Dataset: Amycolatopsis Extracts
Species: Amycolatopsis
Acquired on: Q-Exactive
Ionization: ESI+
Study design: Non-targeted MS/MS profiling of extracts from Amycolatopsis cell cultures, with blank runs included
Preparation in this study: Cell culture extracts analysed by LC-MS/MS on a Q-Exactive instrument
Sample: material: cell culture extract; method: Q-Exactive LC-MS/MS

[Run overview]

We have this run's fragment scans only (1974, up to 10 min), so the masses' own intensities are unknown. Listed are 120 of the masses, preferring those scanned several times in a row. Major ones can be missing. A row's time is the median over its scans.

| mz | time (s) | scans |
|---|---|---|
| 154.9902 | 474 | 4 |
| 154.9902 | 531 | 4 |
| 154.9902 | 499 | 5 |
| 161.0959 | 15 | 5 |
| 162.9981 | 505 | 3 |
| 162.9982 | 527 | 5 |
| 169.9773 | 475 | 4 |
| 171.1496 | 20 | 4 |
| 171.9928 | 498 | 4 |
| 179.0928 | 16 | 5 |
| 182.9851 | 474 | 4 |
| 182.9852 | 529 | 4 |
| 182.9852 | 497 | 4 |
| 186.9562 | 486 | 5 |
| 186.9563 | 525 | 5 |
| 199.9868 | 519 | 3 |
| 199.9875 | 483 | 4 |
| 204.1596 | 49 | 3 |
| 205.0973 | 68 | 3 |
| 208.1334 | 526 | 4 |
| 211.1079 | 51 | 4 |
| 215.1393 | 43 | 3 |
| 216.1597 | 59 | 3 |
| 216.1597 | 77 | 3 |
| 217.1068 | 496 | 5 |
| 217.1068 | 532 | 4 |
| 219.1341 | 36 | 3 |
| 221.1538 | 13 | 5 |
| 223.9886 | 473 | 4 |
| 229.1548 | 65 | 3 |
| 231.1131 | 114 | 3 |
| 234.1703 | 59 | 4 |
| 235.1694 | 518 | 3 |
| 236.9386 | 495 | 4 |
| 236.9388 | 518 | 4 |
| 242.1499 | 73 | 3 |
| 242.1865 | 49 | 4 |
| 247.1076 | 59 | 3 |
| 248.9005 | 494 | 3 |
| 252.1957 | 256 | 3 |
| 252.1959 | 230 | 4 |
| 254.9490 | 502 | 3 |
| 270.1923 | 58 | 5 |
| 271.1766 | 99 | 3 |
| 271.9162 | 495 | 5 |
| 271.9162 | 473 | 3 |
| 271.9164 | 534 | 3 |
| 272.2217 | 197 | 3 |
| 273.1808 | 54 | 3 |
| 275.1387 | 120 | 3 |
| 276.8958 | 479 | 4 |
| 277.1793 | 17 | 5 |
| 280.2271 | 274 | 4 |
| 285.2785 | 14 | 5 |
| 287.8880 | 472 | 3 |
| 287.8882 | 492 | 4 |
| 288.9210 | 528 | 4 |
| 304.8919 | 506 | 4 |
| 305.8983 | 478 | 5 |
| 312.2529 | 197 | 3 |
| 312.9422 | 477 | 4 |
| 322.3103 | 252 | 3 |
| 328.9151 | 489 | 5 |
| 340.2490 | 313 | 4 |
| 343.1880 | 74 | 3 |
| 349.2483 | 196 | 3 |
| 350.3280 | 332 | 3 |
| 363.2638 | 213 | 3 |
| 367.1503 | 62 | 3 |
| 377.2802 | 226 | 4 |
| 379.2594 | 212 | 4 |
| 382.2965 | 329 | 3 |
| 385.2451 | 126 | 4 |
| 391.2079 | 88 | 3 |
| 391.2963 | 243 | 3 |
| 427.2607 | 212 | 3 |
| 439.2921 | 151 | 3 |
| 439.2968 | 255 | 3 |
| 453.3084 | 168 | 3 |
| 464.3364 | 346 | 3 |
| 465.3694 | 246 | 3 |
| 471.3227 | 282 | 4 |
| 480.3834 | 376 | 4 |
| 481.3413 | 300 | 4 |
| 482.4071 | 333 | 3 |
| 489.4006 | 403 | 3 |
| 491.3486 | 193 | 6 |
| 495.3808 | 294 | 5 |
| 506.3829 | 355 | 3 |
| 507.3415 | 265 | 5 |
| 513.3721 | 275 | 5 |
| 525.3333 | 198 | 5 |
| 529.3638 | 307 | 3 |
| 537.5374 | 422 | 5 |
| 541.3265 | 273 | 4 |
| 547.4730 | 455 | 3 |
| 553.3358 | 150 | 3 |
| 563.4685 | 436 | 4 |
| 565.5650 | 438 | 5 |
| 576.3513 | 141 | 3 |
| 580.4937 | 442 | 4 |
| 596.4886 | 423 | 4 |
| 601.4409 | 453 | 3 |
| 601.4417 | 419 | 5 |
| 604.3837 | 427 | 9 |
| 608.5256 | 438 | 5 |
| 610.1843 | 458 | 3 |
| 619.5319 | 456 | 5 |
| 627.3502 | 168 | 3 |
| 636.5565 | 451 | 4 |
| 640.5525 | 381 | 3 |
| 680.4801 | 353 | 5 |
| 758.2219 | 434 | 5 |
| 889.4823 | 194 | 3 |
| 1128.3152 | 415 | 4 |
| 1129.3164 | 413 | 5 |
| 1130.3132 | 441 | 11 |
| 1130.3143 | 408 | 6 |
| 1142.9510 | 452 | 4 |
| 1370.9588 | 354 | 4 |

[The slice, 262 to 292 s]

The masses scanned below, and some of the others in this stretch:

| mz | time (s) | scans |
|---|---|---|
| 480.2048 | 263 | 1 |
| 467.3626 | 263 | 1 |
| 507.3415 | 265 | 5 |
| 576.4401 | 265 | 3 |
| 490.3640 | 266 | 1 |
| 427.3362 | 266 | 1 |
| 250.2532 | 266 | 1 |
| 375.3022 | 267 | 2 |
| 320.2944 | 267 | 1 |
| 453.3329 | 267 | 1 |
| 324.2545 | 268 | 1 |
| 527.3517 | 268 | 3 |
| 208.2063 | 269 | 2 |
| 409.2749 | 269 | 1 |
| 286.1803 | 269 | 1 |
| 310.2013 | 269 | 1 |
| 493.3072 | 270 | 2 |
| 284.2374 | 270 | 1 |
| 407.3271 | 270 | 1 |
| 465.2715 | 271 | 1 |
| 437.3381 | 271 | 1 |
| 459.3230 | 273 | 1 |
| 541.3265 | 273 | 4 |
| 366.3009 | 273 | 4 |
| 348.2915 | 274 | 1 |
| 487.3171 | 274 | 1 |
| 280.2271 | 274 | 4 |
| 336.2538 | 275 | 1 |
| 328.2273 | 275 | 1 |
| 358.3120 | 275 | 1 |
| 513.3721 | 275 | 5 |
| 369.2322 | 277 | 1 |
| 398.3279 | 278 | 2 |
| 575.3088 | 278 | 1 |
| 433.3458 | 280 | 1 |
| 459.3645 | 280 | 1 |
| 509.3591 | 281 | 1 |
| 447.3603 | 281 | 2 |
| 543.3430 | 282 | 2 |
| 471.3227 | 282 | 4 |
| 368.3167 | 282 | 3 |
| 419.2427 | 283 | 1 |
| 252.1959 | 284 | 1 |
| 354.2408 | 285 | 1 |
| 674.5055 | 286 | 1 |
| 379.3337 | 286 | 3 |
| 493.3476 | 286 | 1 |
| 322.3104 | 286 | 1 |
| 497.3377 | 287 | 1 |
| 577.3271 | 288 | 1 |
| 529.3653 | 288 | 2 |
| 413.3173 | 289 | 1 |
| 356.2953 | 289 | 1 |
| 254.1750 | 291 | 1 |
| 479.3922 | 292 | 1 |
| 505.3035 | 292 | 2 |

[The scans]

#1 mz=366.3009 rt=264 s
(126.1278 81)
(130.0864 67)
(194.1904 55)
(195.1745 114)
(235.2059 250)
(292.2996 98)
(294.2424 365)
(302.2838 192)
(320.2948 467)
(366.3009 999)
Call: Likely formula C22H39NO3 ([M+H]+, ion C22H40NO3+). Estimated probability 0.84.
Annotated peaks: 366.3009: precursor | 320.2948: C21H38NO+ (loss of CH2O2) | 302.2838: C21H36N+ (loss of CH2O2 + H2O) | 294.2424: C18H32NO2+ (loss of C4H8O) | 292.2996: C20H38N+ (loss of C2H2O3) | 235.2059: C16H27O+ (loss of C6H13NO2) | 195.1745: C13H23O+ (loss of C9H17NO2) | 194.1904: C13H24N+ (loss of C9H16O3) | 130.0864: C6H12NO2+ | 126.1278: C8H16N+

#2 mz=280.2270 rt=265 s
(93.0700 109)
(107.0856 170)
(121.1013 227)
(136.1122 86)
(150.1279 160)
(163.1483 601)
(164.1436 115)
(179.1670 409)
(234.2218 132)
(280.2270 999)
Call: Ion formula C17H30NO2+; adduct and structure open. Estimated probability 1.00.
Annotated peaks: 280.2270: precursor | 234.2218: C16H28N+ (loss of CH2O2) | 164.1436: C11H18N+ (loss of C6H12O2) | 163.1483: C12H19+ (loss of C5H11NO2) | 150.1279: C10H16N+ (loss of C7H14O2) | 136.1122: C9H14N+ (loss of C8H16O2) | 121.1013: C9H13+ (loss of C8H17NO2) | 107.0856: C8H11+ (loss of C9H19NO2) | 93.0700: C7H9+ (loss of C10H21NO2)

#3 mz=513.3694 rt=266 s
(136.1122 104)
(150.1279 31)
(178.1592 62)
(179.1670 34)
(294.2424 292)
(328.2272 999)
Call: Fragments with one fitting formula: 136.1122 C9H14N+. Candidate ion formulas, none certain: C31H49N2O4+ 0.49.

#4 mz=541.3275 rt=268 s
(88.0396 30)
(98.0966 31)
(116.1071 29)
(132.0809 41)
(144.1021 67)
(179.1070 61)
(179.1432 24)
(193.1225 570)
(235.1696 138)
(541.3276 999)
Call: Fragments with one fitting formula: 144.1021 C7H14NO2+, 132.0809 C9H10N+, 98.0966 C6H12N+, 88.0396 C3H6NO2+. Candidate ion formulas, none certain: C31H45N2O6+ 0.22.

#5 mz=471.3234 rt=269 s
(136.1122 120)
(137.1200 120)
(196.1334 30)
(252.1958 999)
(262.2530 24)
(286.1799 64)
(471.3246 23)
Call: Best ion formula, uncertain: C28H43N2O4+. Estimated probability 0.80.
Annotated peaks: 471.3246: precursor | 286.1799: C18H24NO2+ (loss of C10H19NO2) | 252.1958: C15H26NO2+ | 136.1122: C9H14N+

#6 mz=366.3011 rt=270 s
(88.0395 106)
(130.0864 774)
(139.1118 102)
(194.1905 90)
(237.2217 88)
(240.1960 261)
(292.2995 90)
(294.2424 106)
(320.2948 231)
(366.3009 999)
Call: Likely formula C22H39NO3 ([M+H]+, ion C22H40NO3+). Estimated probability 0.84.
Annotated peaks: 366.3009: precursor | 320.2948: C21H38NO+ (loss of CH2O2) | 294.2424: C18H32NO2+ (loss of C4H8O) | 292.2995: C20H38N+ (loss of C2H2O3) | 240.1960: C14H26NO2+ (loss of C8H14O) | 237.2217: C16H29O+ (loss of C6H11NO2) | 194.1905: C13H24N+ (loss of C9H16O3) | 139.1118: C9H15O+ | 130.0864: C6H12NO2+ | 88.0395: C3H6NO2+

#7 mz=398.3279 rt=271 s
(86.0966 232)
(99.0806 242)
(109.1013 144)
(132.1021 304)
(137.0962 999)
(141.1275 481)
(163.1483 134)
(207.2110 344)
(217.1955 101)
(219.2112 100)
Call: Ion formula C23H44NO4+; adduct and structure open. Estimated probability 0.94.
Annotated peaks: 219.2112: C16H27+ (loss of C7H17NO4) | 217.1955: C16H25+ | 207.2110: C15H27+ (loss of C8H17NO4) | 163.1483: C12H19+ | 141.1275: C9H17O+ | 137.0962: C9H13O+ | 132.1021: C6H14NO2+ | 109.1013: C8H13+ | 99.0806: C6H11O+ | 86.0966: C5H12N+

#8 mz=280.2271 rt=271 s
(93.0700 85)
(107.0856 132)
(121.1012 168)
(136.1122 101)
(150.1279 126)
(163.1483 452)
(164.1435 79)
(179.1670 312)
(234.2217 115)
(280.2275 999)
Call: Ion formula C17H30NO2+; adduct and structure open. Estimated probability 1.00.
Annotated peaks: 280.2275: precursor | 234.2217: C16H28N+ (loss of CH2O2) | 164.1435: C11H18N+ (loss of C6H12O2) | 163.1483: C12H19+ (loss of C5H11NO2) | 150.1279: C10H16N+ (loss of C7H14O2) | 136.1122: C9H14N+ (loss of C8H16O2) | 121.1012: C9H13+ (loss of C8H17NO2) | 107.0856: C8H11+ (loss of C9H19NO2) | 93.0700: C7H9+ (loss of C10H21NO2)

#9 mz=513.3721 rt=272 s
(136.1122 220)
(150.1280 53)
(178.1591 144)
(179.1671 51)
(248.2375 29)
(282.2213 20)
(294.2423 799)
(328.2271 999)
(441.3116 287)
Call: Fragments with one fitting formula: 150.1280 C10H16N+, 136.1122 C9H14N+.

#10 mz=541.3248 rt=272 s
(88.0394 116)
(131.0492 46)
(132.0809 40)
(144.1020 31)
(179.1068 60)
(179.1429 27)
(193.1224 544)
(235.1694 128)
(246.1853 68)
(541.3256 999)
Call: Fragments with one fitting formula: 132.0809 C9H10N+, 88.0394 C3H6NO2+.

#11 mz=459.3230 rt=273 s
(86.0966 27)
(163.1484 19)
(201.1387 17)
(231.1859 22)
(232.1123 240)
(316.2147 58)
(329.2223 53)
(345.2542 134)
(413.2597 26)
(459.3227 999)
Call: Fragments with one fitting formula: 163.1484 C12H19+, 86.0966 C5H12N+. Candidate ion formulas, none certain: C27H43N2O4+ 0.33.

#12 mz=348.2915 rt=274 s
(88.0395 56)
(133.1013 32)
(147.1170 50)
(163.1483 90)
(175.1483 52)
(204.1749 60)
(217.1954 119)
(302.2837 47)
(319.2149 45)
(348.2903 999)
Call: Ion formula C22H38NO2+; adduct and structure open. Estimated probability 0.99.
Annotated peaks: 348.2903: precursor | 302.2837: C21H36N+ (loss of CH2O2) | 217.1954: C16H25+ (loss of C6H13NO2) | 204.1749: C14H22N+ (loss of C8H16O2) | 175.1483: C13H19+ (loss of C9H19NO2) | 163.1483: C12H19+ (loss of C10H19NO2) | 147.1170: C11H15+ | 133.1013: C10H13+ | 88.0395: C3H6NO2+

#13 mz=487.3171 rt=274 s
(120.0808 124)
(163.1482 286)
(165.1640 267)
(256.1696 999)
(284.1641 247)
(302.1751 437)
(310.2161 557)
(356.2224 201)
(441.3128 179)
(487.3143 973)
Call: Ion formula C28H43N2O5+; adduct and structure open. Estimated probability 0.97.
Annotated peaks: 487.3143: precursor | 441.3128: C27H41N2O3+ (loss of CH2O2) | 356.2224: C22H30NO3+ (loss of C6H13NO2) | 310.2161: C21H28NO+ (loss of C7H15NO4) | 302.1751: C18H24NO3+ (loss of C10H19NO2) | 284.1641: C18H22NO2+ | 256.1696: C17H22NO+ | 165.1640: C12H21+ | 163.1482: C12H19+ | 120.0808: C8H10N+

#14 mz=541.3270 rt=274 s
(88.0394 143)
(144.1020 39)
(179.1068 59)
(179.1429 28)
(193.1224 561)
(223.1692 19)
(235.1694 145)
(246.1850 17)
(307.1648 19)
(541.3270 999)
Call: Fragments with one fitting formula: 88.0394 C3H6NO2+. Candidate ion formulas, none certain: C31H45N2O6+ 0.23.

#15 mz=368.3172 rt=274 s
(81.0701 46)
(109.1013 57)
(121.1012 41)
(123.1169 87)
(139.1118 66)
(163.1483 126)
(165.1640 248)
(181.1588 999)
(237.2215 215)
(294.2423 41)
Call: Ion formula C22H42NO3+; adduct and structure open. Estimated probability 0.98.
Annotated peaks: 294.2423: C18H32NO2+ (loss of C4H10O) | 237.2215: C16H29O+ (loss of C6H13NO2) | 181.1588: C12H21O+ (loss of C10H21NO2) | 165.1640: C12H21+ | 163.1483: C12H19+ | 139.1118: C9H15O+ | 123.1169: C9H15+ | 121.1012: C9H13+ | 109.1013: C8H13+ | 81.0701: C6H9+

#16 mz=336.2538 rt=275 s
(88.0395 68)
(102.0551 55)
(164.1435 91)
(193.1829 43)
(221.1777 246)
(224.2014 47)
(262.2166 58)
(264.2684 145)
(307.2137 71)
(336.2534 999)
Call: Ion formula C20H34NO3+; adduct and structure open. Estimated probability 0.97.
Structure candidates for C20H33NO3 [M+H]+, most likely first: 0.06 Neovasipyridone C, CCC(=O)C1=CN(CC(C)C)C(C(C)=CC(C)CC)C(C)(O)C1=O | 0.06 CC=C(C)C1OC(=O)C=C(N2CCCC2C(CC)(CC)OC)C1C | 0.88 none of these
Annotated peaks: 336.2534: precursor | 307.2137: C18H29NO3+• | 264.2684: C18H34N+ (loss of C2O3) | 262.2166: C17H28NO+ (loss of C3H6O2) | 224.2014: C14H26NO+ (loss of C6H8O2) | 221.1777: C14H23NO+• | 164.1435: C11H18N+ (loss of C9H16O3) | 102.0551: C4H8NO2+ | 88.0395: C3H6NO2+

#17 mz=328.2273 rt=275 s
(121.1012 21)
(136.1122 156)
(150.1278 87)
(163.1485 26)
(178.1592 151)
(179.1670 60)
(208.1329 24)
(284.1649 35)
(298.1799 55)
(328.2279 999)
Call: Ion formula C21H30NO2+; adduct and structure open. Estimated probability 1.00.
Annotated peaks: 328.2279: precursor | 298.1799: C19H24NO2+ (loss of C2H6) | 284.1649: C18H22NO2+ (loss of C3H8) | 208.1329: C12H18NO2+ (loss of C9H12) | 178.1592: C12H20N+ (loss of C9H10O2) | 163.1485: C12H19+ (loss of C9H11NO2) | 150.1278: C10H16N+ (loss of C11H14O2) | 136.1122: C9H14N+ (loss of C12H16O2) | 121.1012: C9H13+

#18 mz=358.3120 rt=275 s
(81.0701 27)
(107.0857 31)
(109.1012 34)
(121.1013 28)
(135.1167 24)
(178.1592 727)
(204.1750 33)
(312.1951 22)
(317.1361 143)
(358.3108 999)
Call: Candidate ion formulas, none certain: C24H40NO+ 0.33.

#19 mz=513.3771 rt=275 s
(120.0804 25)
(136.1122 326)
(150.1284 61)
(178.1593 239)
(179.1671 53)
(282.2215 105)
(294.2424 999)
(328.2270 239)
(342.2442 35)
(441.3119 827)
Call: Fragments with one fitting formula: 150.1284 C10H16N+, 136.1122 C9H14N+.

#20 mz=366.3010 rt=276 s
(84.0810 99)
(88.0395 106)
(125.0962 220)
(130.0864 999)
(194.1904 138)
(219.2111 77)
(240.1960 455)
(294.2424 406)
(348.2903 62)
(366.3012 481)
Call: Likely formula C22H39NO3 ([M+H]+, ion C22H40NO3+). Estimated probability 0.84.
Annotated peaks: 366.3012: precursor | 348.2903: C22H38NO2+ (loss of H2O) | 294.2424: C18H32NO2+ (loss of C4H8O) | 240.1960: C14H26NO2+ (loss of C8H14O) | 219.2111: C16H27+ (loss of C6H13NO3) | 194.1904: C13H24N+ (loss of C9H16O3) | 130.0864: C6H12NO2+ | 125.0962: C8H13O+ | 88.0395: C3H6NO2+ | 84.0810: C5H10N+

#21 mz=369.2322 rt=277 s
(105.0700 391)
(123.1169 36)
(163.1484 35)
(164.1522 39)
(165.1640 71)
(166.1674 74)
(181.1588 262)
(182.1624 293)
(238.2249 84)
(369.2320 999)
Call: Fragments with one fitting formula: 165.1640 C12H21+, 163.1484 C12H19+, 123.1169 C9H15+, 105.0700 C8H9+.

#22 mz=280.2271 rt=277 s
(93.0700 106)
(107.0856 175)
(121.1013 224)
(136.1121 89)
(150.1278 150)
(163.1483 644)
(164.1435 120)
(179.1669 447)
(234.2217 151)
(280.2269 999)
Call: Ion formula C17H30NO2+; adduct and structure open. Estimated probability 1.00.
Annotated peaks: 280.2269: precursor | 234.2217: C16H28N+ (loss of CH2O2) | 164.1435: C11H18N+ (loss of C6H12O2) | 163.1483: C12H19+ (loss of C5H11NO2) | 150.1278: C10H16N+ (loss of C7H14O2) | 136.1121: C9H14N+ (loss of C8H16O2) | 121.1013: C9H13+ (loss of C8H17NO2) | 107.0856: C8H11+ (loss of C9H19NO2) | 93.0700: C7H9+ (loss of C10H21NO2)

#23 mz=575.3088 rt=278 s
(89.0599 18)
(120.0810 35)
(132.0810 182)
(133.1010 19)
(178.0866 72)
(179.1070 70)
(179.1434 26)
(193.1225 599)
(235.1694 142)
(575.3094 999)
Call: Fragments with one fitting formula: 132.0810 C9H10N+, 120.0810 C8H10N+.

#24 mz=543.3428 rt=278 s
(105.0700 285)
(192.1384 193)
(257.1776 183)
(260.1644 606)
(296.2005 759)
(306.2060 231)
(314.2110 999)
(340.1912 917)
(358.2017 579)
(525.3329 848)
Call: Likely formula C31H46N2O6 ([M+H]+, ion C31H47N2O6+). Estimated probability 0.83.
Annotated peaks: 525.3329: C31H45N2O5+ (loss of H2O) | 358.2017: C21H28NO4+ (loss of C10H19NO2) | 340.1912: C21H26NO3+ | 314.2110: C20H28NO2+ | 306.2060: C18H28NO3+ | 296.2005: C20H26NO+ | 260.1644: C16H22NO2+ | 257.1776: C17H23NO+• | 192.1384: C12H18NO+ | 105.0700: C8H9+

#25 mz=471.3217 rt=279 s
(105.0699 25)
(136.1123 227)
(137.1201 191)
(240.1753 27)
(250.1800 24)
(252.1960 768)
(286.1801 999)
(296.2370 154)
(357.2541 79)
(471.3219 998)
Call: Likely formula C28H42N2O4 ([M+H]+, ion C28H43N2O4+). Estimated probability 0.72.
Annotated peaks: 471.3219: precursor | 357.2541: C22H33N2O2+ (loss of C6H10O2) | 296.2370: C21H30N+ (loss of C7H13NO4) | 286.1801: C18H24NO2+ (loss of C10H19NO2) | 252.1960: C15H26NO2+ | 136.1123: C9H14N+

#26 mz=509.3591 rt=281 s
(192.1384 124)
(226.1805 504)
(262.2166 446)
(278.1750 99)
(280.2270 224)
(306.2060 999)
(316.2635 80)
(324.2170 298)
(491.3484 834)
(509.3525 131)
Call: Best ion formula, uncertain: C28H49N2O6+. Estimated probability 0.88.
Annotated peaks: 491.3484: C28H47N2O5+ (loss of H2O) | 324.2170: C18H30NO4+ (loss of C10H19NO2) | 316.2635: C21H34NO+ (loss of C7H15NO5) | 306.2060: C18H28NO3+ | 280.2270: C17H30NO2+ | 278.1750: C16H24NO3+ | 262.2166: C17H28NO+ | 226.1805: C13H24NO2+ | 192.1384: C12H18NO+

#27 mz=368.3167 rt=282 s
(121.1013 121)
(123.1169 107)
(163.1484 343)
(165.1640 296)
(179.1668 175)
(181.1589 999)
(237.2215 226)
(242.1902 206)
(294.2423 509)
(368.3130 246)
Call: Likely formula C22H41NO3 ([M+H]+, ion C22H42NO3+). Estimated probability 0.83.
Annotated peaks: 368.3130: precursor | 294.2423: C18H32NO2+ (loss of C4H10O) | 237.2215: C16H29O+ (loss of C6H13NO2) | 181.1589: C12H21O+ (loss of C10H21NO2) | 165.1640: C12H21+ | 163.1484: C12H19+ | 123.1169: C9H15+ | 121.1013: C9H13+

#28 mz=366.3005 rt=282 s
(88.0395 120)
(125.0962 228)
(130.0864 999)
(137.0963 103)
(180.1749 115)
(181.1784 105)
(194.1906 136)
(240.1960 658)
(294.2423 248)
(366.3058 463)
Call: Likely formula C22H39NO3 ([M+H]+, ion C22H40NO3+). Estimated probability 0.84.
Annotated peaks: 294.2423: C18H32NO2+ (loss of C4H8O) | 240.1960: C14H26NO2+ (loss of C8H14O) | 194.1906: C13H24N+ (loss of C9H16O3) | 180.1749: C12H22N+ (loss of C10H18O3) | 137.0963: C9H13O+ | 130.0864: C6H12NO2+ | 125.0962: C8H13O+ | 88.0395: C3H6NO2+

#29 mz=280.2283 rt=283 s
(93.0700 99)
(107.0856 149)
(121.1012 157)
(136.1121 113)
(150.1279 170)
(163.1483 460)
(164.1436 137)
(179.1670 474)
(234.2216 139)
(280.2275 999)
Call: Ion formula C17H30NO2+; adduct and structure open. Estimated probability 1.00.
Annotated peaks: 280.2275: precursor | 234.2216: C16H28N+ (loss of CH2O2) | 164.1436: C11H18N+ (loss of C6H12O2) | 163.1483: C12H19+ (loss of C5H11NO2) | 150.1279: C10H16N+ (loss of C7H14O2) | 136.1121: C9H14N+ (loss of C8H16O2) | 121.1012: C9H13+ (loss of C8H17NO2) | 107.0856: C8H11+ (loss of C9H19NO2) | 93.0700: C7H9+ (loss of C10H21NO2)

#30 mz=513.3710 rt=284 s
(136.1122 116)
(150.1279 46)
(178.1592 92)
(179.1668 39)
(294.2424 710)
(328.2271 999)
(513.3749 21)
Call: Fragments with one fitting formula: 136.1122 C9H14N+. Candidate ion formulas, none certain: C31H49N2O4+ 0.31.

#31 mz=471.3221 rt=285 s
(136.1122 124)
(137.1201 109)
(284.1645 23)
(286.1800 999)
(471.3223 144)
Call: Likely formula C28H42N2O4 ([M+H]+, ion C28H43N2O4+). Estimated probability 0.71.
Annotated peaks: 471.3223: precursor | 286.1800: C18H24NO2+ (loss of C10H19NO2) | 136.1122: C9H14N+

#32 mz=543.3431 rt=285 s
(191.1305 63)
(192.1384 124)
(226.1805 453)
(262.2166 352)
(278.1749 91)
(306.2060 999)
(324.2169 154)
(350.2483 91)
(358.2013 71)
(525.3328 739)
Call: Likely formula C31H46N2O6 ([M+H]+, ion C31H47N2O6+). Estimated probability 0.72.
Annotated peaks: 525.3328: C31H45N2O5+ (loss of H2O) | 358.2013: C21H28NO4+ (loss of C10H19NO2) | 350.2483: C24H32NO+ (loss of C7H15NO5) | 324.2169: C18H30NO4+ | 306.2060: C18H28NO3+ | 278.1749: C16H24NO3+ | 262.2166: C17H28NO+ | 226.1805: C13H24NO2+ | 192.1384: C12H18NO+

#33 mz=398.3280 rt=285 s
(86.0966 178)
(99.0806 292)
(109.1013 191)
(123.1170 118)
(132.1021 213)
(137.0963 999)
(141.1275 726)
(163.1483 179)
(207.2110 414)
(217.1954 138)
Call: Ion formula C23H44NO4+; adduct and structure open. Estimated probability 0.94.
Annotated peaks: 217.1954: C16H25+ | 207.2110: C15H27+ (loss of C8H17NO4) | 163.1483: C12H19+ | 141.1275: C9H17O+ | 137.0963: C9H13O+ | 132.1021: C6H14NO2+ | 123.1170: C9H15+ | 109.1013: C8H13+ | 99.0806: C6H11O+ | 86.0966: C5H12N+

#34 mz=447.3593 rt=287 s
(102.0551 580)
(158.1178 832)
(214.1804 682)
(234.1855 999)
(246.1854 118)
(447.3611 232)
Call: Best ion formula, uncertain: C27H47N2O3+. Estimated probability 0.52.
Annotated peaks: 447.3611: precursor | 246.1854: C16H24NO+ | 234.1855: C15H24NO+ | 214.1804: C12H24NO2+ | 158.1178: C8H16NO2+ | 102.0551: C4H8NO2+

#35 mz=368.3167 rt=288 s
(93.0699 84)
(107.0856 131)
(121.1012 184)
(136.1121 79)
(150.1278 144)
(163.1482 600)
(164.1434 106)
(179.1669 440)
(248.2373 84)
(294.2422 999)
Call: Likely formula C22H41NO3 ([M+H]+, ion C22H42NO3+). Estimated probability 0.89.
Annotated peaks: 294.2422: C18H32NO2+ (loss of C4H10O) | 248.2373: C17H30N+ (loss of C5H12O3) | 164.1434: C11H18N+ | 163.1482: C12H19+ | 150.1278: C10H16N+ | 136.1121: C9H14N+ | 121.1012: C9H13+ | 107.0856: C8H11+ | 93.0699: C7H9+

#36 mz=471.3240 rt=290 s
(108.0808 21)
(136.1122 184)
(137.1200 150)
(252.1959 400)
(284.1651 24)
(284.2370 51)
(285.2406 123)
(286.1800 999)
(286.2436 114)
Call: Likely formula C28H42N2O4 ([M+H]+, ion C28H43N2O4+). Estimated probability 0.72.
Annotated peaks: 286.1800: C18H24NO2+ (loss of C10H19NO2) | 284.2370: C20H30N+ (loss of C8H13NO4) | 252.1959: C15H26NO2+ | 136.1122: C9H14N+

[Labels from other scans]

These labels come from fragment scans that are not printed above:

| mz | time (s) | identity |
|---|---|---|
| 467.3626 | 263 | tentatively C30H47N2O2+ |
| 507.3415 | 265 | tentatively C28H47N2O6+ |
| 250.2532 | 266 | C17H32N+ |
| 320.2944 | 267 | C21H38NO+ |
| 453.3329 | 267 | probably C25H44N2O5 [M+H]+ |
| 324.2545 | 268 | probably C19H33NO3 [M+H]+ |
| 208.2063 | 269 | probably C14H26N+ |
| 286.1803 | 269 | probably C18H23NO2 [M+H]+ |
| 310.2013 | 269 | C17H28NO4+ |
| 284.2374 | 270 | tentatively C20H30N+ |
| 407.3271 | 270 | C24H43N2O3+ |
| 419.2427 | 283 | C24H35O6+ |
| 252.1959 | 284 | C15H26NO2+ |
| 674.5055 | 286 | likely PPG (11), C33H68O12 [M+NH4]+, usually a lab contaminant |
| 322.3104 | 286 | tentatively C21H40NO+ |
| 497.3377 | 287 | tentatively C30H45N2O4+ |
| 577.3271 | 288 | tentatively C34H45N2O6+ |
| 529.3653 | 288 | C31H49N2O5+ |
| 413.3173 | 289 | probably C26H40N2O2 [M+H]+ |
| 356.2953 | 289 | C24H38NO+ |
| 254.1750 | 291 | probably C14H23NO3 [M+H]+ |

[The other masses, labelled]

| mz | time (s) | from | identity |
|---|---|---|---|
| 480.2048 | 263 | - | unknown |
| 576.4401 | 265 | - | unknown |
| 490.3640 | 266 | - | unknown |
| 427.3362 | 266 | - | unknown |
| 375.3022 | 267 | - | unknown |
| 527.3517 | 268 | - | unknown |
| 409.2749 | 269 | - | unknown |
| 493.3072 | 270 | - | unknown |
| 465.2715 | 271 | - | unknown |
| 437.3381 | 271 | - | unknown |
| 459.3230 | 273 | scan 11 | unknown |
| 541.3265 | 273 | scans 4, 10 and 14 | unknown |
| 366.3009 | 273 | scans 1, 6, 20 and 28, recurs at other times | probably C22H39NO3 [M+H]+ (perhaps background, or a peak's tail) |
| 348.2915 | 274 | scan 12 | C22H38NO2+ |
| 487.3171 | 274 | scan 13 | C28H43N2O5+ |
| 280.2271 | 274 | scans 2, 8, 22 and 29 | C17H30NO2+ |
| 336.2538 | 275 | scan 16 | C20H34NO3+ |
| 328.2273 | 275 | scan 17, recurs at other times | C21H30NO2+ (perhaps background, or a peak's tail) |
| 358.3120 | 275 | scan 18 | unknown |
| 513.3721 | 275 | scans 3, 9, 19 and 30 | unknown |
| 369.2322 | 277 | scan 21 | unknown |
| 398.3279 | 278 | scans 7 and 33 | C23H44NO4+ |
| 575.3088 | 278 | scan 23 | unknown |
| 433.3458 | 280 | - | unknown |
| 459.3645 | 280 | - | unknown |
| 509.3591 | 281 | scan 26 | tentatively C28H49N2O6+ |
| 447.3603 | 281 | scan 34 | tentatively C27H47N2O3+ |
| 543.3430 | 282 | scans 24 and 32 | probably C31H46N2O6 [M+H]+ |
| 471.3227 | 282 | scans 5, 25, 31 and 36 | probably C28H42N2O4 [M+H]+ |
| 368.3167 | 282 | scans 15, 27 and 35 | probably C22H41NO3 [M+H]+ |
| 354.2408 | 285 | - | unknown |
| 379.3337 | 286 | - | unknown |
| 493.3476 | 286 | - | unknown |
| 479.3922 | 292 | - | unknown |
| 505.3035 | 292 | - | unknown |